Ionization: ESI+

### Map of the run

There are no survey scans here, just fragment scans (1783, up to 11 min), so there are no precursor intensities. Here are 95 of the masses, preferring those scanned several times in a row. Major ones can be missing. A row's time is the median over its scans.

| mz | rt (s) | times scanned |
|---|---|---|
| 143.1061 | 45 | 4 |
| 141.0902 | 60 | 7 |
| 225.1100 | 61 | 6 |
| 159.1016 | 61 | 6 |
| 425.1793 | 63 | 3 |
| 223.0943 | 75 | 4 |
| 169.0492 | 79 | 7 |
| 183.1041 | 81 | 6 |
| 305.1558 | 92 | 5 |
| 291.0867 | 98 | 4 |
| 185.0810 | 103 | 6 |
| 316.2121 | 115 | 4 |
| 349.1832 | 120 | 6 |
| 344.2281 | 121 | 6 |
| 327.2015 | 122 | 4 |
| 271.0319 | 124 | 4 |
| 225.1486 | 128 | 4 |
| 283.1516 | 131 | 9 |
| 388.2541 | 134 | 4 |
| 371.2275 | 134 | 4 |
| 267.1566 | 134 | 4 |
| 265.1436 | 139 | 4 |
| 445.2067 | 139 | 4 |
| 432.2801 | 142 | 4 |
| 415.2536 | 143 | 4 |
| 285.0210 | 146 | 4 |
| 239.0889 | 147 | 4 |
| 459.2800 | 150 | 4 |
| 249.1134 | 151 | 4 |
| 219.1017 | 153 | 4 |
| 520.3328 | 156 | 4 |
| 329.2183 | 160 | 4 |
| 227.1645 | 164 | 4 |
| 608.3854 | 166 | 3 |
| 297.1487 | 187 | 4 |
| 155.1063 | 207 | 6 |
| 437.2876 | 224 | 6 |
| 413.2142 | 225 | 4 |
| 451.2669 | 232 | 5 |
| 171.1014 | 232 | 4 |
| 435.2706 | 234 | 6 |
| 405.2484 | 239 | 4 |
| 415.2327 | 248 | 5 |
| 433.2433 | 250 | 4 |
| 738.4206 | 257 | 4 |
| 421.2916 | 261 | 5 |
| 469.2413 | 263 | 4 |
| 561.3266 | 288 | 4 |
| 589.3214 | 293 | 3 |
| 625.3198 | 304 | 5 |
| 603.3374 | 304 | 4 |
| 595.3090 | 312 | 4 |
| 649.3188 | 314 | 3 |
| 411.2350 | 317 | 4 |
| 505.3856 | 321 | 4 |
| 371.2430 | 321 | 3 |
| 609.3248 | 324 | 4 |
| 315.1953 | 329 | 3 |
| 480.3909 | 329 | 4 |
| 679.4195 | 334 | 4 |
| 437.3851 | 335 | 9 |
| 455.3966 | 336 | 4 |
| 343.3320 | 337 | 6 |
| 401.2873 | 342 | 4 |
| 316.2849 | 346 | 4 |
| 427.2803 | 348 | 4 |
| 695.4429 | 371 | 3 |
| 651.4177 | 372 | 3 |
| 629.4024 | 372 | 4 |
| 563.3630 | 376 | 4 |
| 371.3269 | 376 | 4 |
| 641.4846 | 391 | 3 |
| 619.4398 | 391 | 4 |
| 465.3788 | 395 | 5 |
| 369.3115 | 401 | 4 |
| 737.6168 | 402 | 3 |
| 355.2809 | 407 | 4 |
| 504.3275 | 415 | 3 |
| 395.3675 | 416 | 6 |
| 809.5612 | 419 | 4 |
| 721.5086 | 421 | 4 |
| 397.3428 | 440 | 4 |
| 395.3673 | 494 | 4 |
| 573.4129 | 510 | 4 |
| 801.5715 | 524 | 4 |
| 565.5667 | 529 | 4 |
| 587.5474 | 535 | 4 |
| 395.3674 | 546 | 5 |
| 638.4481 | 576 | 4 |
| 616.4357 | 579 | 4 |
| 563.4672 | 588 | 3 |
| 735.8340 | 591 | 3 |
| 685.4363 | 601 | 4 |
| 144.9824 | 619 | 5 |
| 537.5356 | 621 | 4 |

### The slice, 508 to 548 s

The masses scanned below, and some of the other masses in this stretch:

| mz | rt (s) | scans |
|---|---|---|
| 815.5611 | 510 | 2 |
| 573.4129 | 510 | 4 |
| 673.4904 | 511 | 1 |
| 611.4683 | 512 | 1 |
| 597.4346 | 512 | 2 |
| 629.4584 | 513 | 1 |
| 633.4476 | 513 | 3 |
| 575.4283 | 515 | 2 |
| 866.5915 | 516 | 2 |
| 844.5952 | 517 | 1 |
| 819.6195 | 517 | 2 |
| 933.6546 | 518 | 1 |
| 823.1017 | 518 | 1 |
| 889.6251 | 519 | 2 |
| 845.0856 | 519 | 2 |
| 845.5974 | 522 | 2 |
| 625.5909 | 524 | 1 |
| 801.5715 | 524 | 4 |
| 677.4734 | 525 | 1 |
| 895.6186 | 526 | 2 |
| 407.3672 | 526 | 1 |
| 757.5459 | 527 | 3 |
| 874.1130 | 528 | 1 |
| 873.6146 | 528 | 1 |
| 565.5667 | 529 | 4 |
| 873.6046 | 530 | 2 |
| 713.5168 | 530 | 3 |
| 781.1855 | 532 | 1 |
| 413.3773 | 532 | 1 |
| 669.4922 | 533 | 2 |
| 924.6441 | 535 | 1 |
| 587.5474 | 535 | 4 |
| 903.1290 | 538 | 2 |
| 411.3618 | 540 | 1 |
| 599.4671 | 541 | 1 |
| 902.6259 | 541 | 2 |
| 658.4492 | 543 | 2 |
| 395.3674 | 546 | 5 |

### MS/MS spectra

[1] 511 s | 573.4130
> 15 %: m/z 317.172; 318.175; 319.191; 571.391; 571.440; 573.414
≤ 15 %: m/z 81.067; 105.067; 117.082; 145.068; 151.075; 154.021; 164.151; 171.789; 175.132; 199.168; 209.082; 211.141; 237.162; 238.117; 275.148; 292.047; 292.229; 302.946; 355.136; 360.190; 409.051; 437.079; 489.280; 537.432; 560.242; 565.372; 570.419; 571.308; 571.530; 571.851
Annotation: Best ion formula, uncertain: C33H58NaO6+. A better scan would help confirm this.
Peak formulas, by exact mass: 151.075 C9H11O2+; 175.132 C9H19O3+; 209.082 C11H13O4+; 275.148 C13H23O6+; 317.172 C17H26NaO4+; 319.191 C19H27O4+; 573.414 C33H58NaO6+ (precursor)

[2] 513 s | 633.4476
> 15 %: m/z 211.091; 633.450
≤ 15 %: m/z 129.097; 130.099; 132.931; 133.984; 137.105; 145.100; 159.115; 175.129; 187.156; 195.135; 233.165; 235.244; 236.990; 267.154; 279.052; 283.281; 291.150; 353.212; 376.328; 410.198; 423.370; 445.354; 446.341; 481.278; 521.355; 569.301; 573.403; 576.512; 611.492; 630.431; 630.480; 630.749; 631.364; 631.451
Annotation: Best ion formula, uncertain: C39H62NaO5+. This ion alone may not settle the call.

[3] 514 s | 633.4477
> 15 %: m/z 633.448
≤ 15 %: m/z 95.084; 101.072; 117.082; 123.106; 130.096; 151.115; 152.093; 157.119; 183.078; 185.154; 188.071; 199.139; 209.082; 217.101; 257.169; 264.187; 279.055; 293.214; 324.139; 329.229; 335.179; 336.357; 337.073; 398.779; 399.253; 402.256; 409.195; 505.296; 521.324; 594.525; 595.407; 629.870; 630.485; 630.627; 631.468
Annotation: Best ion formula, uncertain: C39H62NaO5+. This ion alone may not settle the call.

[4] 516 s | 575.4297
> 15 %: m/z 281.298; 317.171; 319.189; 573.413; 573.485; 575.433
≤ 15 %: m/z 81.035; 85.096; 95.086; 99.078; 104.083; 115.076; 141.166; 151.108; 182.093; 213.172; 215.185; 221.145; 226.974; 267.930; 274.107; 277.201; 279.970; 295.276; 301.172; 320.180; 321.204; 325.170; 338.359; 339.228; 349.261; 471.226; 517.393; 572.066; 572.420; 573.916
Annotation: Best ion formula, uncertain: C35H59O6+.

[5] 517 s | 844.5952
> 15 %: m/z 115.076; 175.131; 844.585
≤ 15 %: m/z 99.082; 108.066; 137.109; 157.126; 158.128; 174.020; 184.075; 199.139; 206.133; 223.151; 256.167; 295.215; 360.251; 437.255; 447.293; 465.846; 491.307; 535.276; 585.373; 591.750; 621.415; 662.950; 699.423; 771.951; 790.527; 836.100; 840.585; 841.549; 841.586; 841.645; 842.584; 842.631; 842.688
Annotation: By mass alone: 158.128 C7H16N3O+, 115.076 C6H11O2+, 108.066 C3H10NO3+.

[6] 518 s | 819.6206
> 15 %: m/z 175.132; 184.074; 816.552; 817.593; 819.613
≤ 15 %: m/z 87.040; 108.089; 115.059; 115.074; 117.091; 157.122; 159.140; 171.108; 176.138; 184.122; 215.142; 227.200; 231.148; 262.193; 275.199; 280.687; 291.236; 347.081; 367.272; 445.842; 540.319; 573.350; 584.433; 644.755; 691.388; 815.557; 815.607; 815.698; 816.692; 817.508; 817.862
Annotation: By mass alone: 157.122 C9H17O2+, 117.091 C6H13O2+.

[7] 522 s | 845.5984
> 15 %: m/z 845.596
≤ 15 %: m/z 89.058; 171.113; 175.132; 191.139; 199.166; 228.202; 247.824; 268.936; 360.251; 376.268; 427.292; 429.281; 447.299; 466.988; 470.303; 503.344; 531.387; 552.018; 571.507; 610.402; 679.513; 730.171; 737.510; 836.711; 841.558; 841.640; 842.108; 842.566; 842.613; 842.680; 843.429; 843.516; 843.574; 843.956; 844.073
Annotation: Best ion formula, uncertain: C44H86NaO13+. A better scan would help confirm this.

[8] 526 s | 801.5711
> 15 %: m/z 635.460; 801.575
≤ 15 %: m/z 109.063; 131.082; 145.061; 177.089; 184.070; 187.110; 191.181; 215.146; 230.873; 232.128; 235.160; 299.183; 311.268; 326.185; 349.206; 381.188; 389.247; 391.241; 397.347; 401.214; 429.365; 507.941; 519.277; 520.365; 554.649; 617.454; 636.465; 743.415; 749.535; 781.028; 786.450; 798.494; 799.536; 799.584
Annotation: By mass alone: 131.082 C5H11N2O2+.

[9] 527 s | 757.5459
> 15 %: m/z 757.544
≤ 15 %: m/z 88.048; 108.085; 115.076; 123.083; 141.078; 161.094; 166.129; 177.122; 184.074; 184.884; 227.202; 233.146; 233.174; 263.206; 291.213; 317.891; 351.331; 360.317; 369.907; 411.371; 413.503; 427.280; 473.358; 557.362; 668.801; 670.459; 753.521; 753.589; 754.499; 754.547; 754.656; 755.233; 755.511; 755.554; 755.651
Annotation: Best ion formula, uncertain: C40H78NaO11+. This ion alone may not settle the call.

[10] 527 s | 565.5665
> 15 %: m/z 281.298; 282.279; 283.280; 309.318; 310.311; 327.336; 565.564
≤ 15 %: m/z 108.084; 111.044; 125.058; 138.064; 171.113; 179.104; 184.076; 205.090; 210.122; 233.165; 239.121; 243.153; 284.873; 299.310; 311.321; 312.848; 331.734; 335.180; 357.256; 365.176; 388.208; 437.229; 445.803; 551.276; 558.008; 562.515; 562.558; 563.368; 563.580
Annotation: Best ion formula, uncertain: C36H73N2O2+.
Candidates for C36H72N2O2 [M+H]+, with the chance of each: N-[2-(hexadecanoylamino)ethyl]octadecanamide, CCCCCCCCCCCCCCCCCC(=O)NCCNC(=O)CCCCCCCCCCCCCCC (31%); N-[4-(hexadecanoylamino)butyl]hexadecanamide, CCCCCCCCCCCCCCCC(=O)NCCCCNC(=O)CCCCCCCCCCCCCCC (11%); other (58%)
Peak formulas, by exact mass: 111.044 C6H7O2+; 171.113 C8H15N2O2+; 282.279 C18H36NO+; 310.311 C20H40NO+; 327.336 C20H43N2O+; 565.564 C36H73N2O2+ (precursor)

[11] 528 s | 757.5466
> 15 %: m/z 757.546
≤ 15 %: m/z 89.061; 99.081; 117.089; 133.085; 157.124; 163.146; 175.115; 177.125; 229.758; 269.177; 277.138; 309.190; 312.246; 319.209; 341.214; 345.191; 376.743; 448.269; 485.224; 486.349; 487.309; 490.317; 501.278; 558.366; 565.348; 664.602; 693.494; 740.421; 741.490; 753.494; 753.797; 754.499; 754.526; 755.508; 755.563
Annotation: Best ion formula, uncertain: C40H78NaO11+. This ion alone may not settle the call.

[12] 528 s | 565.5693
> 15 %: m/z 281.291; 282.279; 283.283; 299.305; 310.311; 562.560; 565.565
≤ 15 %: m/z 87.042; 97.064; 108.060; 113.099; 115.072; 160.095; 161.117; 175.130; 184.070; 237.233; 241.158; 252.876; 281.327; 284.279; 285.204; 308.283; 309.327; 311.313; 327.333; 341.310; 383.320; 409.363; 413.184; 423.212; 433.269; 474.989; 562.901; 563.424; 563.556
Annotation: [M+H]+ of C36H72N2O2; a weak lead is N-[2-(hexadecanoylamino)ethyl]octadecanamide, CCCCCCCCCCCCCCCCCC(=O)NCCNC(=O)CCCCCCCCCCCCCCC or something close to it. A better scan would help confirm this.
Peak formulas, by exact mass: 97.064 C6H9O+; 237.233 C15H29N2+; 282.279 C18H36NO+; 299.305 C18H39N2O+; 309.327 C20H41N2+; 310.311 C20H40NO+; 565.565 C36H73N2O2+ (precursor)

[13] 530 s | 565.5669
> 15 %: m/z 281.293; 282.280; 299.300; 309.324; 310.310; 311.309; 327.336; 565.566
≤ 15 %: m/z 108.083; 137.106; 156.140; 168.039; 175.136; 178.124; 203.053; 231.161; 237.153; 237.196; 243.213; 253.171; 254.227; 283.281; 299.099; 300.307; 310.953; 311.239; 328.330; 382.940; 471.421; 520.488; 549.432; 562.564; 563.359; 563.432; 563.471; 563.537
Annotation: Likely N-[2-(hexadecanoylamino)ethyl]octadecanamide, CCCCCCCCCCCCCCCCCC(=O)NCCNC(=O)CCCCCCCCCCCCCCC or a close isomer (C36H72N2O2, [M+H]+). Class: Fatty Acyls. A better scan would help confirm this.
Peak formulas, by exact mass: 237.196 C14H25N2O+; 282.280 C18H36NO+; 310.310 C20H40NO+; 327.336 C20H43N2O+; 565.566 C36H73N2O2+ (precursor)

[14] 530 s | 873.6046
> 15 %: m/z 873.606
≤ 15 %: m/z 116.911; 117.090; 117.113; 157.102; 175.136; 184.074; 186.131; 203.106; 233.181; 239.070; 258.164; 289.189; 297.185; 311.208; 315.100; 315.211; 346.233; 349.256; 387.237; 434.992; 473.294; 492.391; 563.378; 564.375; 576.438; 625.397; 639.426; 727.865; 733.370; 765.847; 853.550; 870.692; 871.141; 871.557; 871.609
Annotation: By mass alone: 157.102 C12H13+, 117.113 C4H13N4+.

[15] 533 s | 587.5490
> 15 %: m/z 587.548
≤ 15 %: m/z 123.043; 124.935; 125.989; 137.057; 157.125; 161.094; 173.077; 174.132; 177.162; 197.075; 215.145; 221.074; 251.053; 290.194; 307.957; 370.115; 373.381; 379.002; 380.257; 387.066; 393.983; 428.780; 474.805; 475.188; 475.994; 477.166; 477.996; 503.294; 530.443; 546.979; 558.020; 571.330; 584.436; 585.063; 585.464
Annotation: Best ion formula, uncertain: C36H72N2NaO2+. This ion alone may not settle the call.

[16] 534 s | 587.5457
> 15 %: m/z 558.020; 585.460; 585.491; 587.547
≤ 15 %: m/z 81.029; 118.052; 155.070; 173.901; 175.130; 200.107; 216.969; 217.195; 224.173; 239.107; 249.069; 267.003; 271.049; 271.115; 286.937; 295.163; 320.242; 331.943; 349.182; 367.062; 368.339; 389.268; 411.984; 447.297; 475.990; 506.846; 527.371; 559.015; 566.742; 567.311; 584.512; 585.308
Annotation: Best ion formula, uncertain: C36H72N2NaO2+. This ion alone may not settle the call.

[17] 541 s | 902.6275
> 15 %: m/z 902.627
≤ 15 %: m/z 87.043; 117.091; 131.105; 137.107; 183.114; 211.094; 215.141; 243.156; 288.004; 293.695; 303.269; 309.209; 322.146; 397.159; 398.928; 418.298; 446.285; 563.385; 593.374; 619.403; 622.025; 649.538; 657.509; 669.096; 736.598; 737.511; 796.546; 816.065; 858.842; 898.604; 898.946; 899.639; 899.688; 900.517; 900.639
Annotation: By mass alone: 137.107 C8H13N2+, 117.091 C6H13O2+.

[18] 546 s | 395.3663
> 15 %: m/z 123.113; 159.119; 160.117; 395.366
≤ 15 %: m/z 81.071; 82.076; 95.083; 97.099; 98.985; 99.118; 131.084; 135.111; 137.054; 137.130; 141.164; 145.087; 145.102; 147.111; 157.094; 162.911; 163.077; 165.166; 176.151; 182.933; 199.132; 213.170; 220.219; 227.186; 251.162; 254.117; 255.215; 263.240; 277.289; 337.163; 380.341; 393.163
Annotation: The ion is C29H47+. A better scan would help confirm this.

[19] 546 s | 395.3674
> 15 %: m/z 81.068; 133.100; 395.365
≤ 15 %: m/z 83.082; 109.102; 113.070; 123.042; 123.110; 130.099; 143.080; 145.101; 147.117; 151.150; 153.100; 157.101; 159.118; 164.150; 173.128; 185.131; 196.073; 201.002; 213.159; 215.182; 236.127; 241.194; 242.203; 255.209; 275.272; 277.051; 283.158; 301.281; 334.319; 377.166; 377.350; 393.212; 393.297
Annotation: By mass alone: 157.101 C12H13+, 147.117 C11H15+, 145.101 C11H13+, 133.100 C10H13+, 113.070 C5H9N2O+.

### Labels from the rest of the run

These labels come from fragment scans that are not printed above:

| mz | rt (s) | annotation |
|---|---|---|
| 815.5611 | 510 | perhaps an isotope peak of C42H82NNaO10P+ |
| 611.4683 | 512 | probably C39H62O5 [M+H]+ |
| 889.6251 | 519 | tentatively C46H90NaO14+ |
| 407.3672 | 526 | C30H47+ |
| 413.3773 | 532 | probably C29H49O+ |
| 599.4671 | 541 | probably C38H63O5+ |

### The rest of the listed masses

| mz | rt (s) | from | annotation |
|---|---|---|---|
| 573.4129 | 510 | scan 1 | tentatively C33H58NaO6+ |
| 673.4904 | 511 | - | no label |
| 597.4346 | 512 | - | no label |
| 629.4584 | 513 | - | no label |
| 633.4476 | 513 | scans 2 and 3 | tentatively C39H62NaO5+ |
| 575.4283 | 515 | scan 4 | tentatively C35H59O6+ |
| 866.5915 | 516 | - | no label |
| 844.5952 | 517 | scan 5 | no label |
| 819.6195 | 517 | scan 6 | no label |
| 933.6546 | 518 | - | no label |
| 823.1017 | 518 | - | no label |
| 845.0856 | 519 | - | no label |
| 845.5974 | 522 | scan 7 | tentatively C44H86NaO13+ |
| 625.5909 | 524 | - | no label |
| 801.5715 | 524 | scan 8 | no label |
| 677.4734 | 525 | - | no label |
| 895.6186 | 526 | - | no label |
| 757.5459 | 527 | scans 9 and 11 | tentatively C40H78NaO11+ |
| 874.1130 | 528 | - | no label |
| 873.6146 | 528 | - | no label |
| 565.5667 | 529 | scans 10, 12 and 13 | likely N-[2-(hexadecanoylamino)ethyl]octadecanamide or an isomer, C36H72N2O2 [M+H]+, usually a lab contaminant |
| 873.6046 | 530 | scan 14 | no label |
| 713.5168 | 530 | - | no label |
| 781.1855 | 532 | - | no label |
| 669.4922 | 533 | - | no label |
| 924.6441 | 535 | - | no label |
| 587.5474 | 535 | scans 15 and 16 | tentatively C36H72N2NaO2+ |
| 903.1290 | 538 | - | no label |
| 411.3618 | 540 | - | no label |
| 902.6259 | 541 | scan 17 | no label |
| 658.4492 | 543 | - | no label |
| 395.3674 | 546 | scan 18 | probably C29H47+ |